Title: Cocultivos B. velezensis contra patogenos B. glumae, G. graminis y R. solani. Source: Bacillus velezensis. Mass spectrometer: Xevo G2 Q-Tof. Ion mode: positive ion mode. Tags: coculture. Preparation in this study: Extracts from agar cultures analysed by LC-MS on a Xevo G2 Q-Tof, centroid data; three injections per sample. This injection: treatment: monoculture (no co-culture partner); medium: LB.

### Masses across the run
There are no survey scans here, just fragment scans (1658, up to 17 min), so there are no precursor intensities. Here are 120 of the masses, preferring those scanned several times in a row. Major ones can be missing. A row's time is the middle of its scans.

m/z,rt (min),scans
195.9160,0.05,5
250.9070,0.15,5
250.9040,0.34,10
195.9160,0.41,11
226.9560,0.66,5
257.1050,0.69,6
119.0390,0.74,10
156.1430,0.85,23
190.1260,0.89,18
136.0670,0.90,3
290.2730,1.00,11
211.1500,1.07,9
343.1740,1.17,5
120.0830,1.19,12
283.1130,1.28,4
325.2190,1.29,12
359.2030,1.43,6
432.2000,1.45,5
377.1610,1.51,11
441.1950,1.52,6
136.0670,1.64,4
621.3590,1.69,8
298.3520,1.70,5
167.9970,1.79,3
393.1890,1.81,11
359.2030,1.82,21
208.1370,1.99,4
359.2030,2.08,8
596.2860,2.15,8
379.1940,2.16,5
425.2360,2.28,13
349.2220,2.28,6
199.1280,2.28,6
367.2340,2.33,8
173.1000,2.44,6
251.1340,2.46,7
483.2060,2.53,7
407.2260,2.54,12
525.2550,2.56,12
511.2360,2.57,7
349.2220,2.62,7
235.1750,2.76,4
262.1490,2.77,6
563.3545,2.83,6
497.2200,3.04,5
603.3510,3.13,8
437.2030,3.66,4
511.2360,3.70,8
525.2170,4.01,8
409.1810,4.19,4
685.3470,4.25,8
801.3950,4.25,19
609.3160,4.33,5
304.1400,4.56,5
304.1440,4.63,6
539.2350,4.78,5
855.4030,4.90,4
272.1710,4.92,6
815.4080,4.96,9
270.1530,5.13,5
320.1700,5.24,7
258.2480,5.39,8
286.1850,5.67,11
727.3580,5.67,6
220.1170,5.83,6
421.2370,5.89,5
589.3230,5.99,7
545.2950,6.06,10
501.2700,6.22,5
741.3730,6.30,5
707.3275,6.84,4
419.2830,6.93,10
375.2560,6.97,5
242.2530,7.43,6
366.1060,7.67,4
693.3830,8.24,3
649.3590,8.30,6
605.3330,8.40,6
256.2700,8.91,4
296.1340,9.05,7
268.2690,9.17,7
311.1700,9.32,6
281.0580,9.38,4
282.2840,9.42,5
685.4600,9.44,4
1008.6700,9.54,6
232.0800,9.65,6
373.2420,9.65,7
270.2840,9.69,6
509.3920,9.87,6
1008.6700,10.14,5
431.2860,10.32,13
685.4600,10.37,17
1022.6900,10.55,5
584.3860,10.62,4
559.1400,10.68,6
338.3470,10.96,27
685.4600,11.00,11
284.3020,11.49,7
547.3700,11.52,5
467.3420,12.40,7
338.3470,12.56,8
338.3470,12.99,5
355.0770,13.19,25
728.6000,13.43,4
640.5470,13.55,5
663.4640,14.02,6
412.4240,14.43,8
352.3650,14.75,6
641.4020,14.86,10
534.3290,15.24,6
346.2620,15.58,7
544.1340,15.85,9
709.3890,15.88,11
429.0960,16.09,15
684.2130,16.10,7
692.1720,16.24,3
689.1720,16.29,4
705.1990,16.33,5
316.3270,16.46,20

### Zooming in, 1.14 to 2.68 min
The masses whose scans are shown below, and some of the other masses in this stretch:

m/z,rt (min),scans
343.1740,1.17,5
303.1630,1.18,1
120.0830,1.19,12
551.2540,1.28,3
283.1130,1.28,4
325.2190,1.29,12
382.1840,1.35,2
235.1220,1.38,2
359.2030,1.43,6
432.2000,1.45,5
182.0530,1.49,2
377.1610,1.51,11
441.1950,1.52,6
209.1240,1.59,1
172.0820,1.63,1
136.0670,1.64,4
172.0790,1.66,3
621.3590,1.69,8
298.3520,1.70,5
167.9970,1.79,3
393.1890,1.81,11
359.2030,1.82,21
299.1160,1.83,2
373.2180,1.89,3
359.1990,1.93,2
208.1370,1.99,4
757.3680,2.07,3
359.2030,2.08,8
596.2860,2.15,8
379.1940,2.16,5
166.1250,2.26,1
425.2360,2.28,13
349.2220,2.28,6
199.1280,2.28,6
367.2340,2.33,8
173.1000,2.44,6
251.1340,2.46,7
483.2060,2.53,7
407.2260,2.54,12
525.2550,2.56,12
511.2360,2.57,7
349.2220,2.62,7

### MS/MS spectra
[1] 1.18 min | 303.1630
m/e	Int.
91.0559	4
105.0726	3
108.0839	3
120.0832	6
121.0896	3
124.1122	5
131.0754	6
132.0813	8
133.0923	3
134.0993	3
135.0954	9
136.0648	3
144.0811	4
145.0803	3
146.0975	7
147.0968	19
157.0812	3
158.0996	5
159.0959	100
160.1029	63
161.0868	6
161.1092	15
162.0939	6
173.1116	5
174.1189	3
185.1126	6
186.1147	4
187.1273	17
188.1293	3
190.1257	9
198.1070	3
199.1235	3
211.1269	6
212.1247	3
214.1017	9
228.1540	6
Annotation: Fragments with one fitting formula: 146.0975 C10H12N+, 132.0813 C9H10N+.

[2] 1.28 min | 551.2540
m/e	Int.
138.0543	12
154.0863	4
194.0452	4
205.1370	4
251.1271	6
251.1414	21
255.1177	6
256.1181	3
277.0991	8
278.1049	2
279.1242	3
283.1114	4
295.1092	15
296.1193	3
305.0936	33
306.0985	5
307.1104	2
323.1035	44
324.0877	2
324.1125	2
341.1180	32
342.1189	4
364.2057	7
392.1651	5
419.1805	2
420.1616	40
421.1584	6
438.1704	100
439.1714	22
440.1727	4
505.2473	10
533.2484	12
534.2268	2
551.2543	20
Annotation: Likely formula C27H36N4O7 ([M+Na]+, ion C27H36N4NaO7+). Estimated probability 0.83.
Assigned peaks:
  138.0543 C5H9NNaO2+
  194.0452 C9H8NO4+
  251.1271 C12H20NaO4+
  255.1177 C20H15+
  277.0991 C17H13N2O2+
  283.1114 C19H16NaO+
  295.1092 C17H15N2O3+
  305.0936 C18H13N2O3+
  341.1180 C21H18NaO3+
  505.2473 C26H34N4NaO5+
  551.2543 C27H36N4NaO7+ (precursor)

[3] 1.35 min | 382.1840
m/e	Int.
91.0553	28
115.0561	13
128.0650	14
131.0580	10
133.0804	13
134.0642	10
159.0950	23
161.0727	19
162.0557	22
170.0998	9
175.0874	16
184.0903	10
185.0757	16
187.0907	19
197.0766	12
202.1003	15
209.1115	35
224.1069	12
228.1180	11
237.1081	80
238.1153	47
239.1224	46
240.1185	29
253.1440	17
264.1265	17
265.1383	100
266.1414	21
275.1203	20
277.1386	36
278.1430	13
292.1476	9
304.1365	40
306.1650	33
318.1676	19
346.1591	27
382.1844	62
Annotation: Neutral losses: CH2O2 + H2O to 318.1676, C6H6 to 304.1365. Fragments with one fitting formula: 91.0553 C7H7+. Commonly read as 91.0553 (benzyl or tropylium), though other structures fit.

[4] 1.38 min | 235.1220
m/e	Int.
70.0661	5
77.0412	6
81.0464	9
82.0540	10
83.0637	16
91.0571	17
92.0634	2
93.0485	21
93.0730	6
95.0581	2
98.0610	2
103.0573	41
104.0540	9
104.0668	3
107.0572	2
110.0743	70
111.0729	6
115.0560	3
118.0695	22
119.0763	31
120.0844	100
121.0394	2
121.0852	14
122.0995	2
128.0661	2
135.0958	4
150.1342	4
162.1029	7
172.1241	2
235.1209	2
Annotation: Best ion formula, uncertain: C11H15N4O2+. A better scan would help confirm this. Much of the strong signal is not assigned to this ion.

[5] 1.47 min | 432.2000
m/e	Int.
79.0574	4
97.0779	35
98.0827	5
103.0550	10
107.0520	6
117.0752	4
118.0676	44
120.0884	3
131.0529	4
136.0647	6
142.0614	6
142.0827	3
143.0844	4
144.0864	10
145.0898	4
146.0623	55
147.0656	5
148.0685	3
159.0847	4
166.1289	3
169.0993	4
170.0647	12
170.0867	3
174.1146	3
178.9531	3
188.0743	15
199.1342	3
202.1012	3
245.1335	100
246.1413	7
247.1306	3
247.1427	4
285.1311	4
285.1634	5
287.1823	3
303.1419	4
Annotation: Fragments with one fitting formula: 142.0614 C5H8N3O2+, 103.0550 C8H7+.

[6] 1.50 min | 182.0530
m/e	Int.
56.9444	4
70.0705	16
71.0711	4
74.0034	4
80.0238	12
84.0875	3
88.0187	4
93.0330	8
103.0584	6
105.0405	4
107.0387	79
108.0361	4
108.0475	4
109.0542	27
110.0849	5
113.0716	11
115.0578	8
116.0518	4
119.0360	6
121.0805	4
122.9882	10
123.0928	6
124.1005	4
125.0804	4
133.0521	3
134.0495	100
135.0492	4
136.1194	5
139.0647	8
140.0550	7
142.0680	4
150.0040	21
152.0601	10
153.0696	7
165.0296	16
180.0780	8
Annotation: Neutral losses: CH4S to 134.0495. Fragments with one fitting formula: 113.0716 C5H9N2O+.

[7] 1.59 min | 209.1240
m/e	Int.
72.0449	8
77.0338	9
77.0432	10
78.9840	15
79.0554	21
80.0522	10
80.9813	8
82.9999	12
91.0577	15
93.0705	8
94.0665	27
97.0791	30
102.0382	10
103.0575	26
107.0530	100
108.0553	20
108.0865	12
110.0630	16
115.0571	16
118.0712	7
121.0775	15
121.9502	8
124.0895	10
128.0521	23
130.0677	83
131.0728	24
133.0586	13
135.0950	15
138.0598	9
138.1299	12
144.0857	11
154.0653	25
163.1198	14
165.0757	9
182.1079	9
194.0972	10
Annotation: Fragments with one fitting formula: 72.0449 C3H6NO+.

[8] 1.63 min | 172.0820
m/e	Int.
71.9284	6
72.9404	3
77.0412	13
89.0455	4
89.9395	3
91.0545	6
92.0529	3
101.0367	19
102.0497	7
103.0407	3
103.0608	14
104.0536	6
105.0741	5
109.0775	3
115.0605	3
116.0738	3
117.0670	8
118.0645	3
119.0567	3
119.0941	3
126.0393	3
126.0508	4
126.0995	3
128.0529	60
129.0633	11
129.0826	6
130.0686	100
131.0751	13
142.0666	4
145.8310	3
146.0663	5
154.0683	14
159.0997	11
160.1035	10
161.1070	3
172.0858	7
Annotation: No annotation.

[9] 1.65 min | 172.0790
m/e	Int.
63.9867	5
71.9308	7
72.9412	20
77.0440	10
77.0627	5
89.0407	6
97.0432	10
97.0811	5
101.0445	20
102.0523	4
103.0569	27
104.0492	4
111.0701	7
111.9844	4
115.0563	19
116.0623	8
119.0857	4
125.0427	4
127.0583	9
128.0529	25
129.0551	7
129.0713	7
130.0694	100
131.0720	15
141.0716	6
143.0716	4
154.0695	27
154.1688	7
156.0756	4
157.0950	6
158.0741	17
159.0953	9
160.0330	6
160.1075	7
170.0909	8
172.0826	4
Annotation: Fragments with one fitting formula: 141.0716 C11H9+, 129.0713 C10H9+.

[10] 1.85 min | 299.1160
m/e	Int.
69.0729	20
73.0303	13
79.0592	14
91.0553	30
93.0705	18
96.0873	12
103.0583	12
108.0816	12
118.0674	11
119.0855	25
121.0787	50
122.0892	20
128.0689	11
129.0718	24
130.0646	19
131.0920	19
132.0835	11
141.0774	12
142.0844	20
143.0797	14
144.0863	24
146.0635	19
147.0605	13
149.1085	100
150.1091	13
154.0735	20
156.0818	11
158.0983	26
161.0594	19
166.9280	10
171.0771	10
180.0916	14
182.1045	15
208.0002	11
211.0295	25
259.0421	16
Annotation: Fragments with one fitting formula: 171.0771 C7H11N2O3+, 158.0983 C11H12N+, 156.0818 C11H10N+, 149.1085 C9H13N2+, 141.0774 C5H9N4O+, 108.0816 C7H10N+, 93.0705 C7H9+, 91.0553 C7H7+. Commonly read as 91.0553 (benzyl or tropylium), though other structures fit.

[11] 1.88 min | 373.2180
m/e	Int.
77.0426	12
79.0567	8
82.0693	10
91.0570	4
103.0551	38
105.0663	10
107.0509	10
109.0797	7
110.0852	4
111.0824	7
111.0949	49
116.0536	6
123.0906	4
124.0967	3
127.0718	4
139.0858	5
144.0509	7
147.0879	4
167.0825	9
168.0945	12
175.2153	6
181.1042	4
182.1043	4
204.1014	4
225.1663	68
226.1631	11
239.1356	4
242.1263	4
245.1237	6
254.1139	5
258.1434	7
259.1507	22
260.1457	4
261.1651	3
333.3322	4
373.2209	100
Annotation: Fragments with one fitting formula: 105.0663 C3H9N2O2+, 103.0551 C8H7+.

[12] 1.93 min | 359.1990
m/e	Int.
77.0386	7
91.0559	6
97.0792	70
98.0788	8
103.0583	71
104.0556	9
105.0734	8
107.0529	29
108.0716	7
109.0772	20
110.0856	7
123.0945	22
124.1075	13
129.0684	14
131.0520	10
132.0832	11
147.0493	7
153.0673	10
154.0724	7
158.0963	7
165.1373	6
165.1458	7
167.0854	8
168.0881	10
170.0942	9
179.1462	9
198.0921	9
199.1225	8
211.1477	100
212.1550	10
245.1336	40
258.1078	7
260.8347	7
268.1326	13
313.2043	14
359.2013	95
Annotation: Fragments with one fitting formula: 153.0673 C7H9N2O2+, 109.0772 C6H9N2+, 77.0386 C6H5+.

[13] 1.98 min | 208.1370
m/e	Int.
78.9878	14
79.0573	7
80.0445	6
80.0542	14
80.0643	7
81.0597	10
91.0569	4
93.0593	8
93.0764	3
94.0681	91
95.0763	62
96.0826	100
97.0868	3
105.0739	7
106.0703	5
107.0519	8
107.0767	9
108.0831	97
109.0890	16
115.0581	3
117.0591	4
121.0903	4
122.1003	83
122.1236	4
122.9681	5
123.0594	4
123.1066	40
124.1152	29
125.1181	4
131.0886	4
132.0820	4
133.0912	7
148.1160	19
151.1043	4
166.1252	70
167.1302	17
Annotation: Neutral losses: C2H2O to 166.1252, C2H4O2 to 148.1160.

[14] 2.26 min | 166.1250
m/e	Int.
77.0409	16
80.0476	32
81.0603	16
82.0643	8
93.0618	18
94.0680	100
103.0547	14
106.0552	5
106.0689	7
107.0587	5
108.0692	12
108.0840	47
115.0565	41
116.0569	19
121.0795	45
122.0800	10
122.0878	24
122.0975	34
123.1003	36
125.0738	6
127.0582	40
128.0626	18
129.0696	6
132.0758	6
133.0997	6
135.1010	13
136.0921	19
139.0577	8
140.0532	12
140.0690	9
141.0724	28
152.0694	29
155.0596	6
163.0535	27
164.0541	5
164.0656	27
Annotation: Fragments with one fitting formula: 122.0975 C8H12N+.

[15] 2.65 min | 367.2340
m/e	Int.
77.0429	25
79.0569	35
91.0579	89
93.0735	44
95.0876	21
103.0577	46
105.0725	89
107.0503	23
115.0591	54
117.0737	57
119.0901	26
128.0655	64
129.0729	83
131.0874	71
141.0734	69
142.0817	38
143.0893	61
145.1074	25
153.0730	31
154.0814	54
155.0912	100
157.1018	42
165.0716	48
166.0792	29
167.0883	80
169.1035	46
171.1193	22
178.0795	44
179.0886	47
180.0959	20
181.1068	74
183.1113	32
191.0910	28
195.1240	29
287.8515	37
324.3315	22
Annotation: Fragments with one fitting formula: 165.0716 C13H9+, 157.1018 C12H13+, 107.0503 C7H7O+.

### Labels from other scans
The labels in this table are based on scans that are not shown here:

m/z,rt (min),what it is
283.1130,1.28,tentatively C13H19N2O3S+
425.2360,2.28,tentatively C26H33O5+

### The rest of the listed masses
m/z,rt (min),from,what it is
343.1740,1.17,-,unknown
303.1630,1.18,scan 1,unknown
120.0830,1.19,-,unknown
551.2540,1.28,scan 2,probably C27H36N4O7 [M+Na]+
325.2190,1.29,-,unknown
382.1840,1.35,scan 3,unknown
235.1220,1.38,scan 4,tentatively C11H15N4O2+ (the spectrum may be mixed)
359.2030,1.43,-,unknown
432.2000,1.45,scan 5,unknown
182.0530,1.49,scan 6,unknown
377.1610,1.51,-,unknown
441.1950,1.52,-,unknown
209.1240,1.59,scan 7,unknown
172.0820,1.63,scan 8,unknown
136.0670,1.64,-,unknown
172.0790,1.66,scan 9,unknown
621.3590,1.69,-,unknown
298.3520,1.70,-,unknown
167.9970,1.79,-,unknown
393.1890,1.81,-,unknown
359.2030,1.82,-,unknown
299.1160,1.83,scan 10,unknown
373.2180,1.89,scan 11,unknown
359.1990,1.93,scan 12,unknown
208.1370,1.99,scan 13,unknown
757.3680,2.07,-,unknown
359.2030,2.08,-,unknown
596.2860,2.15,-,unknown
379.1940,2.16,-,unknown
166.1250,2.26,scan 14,unknown
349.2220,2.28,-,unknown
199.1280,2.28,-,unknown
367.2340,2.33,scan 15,unknown
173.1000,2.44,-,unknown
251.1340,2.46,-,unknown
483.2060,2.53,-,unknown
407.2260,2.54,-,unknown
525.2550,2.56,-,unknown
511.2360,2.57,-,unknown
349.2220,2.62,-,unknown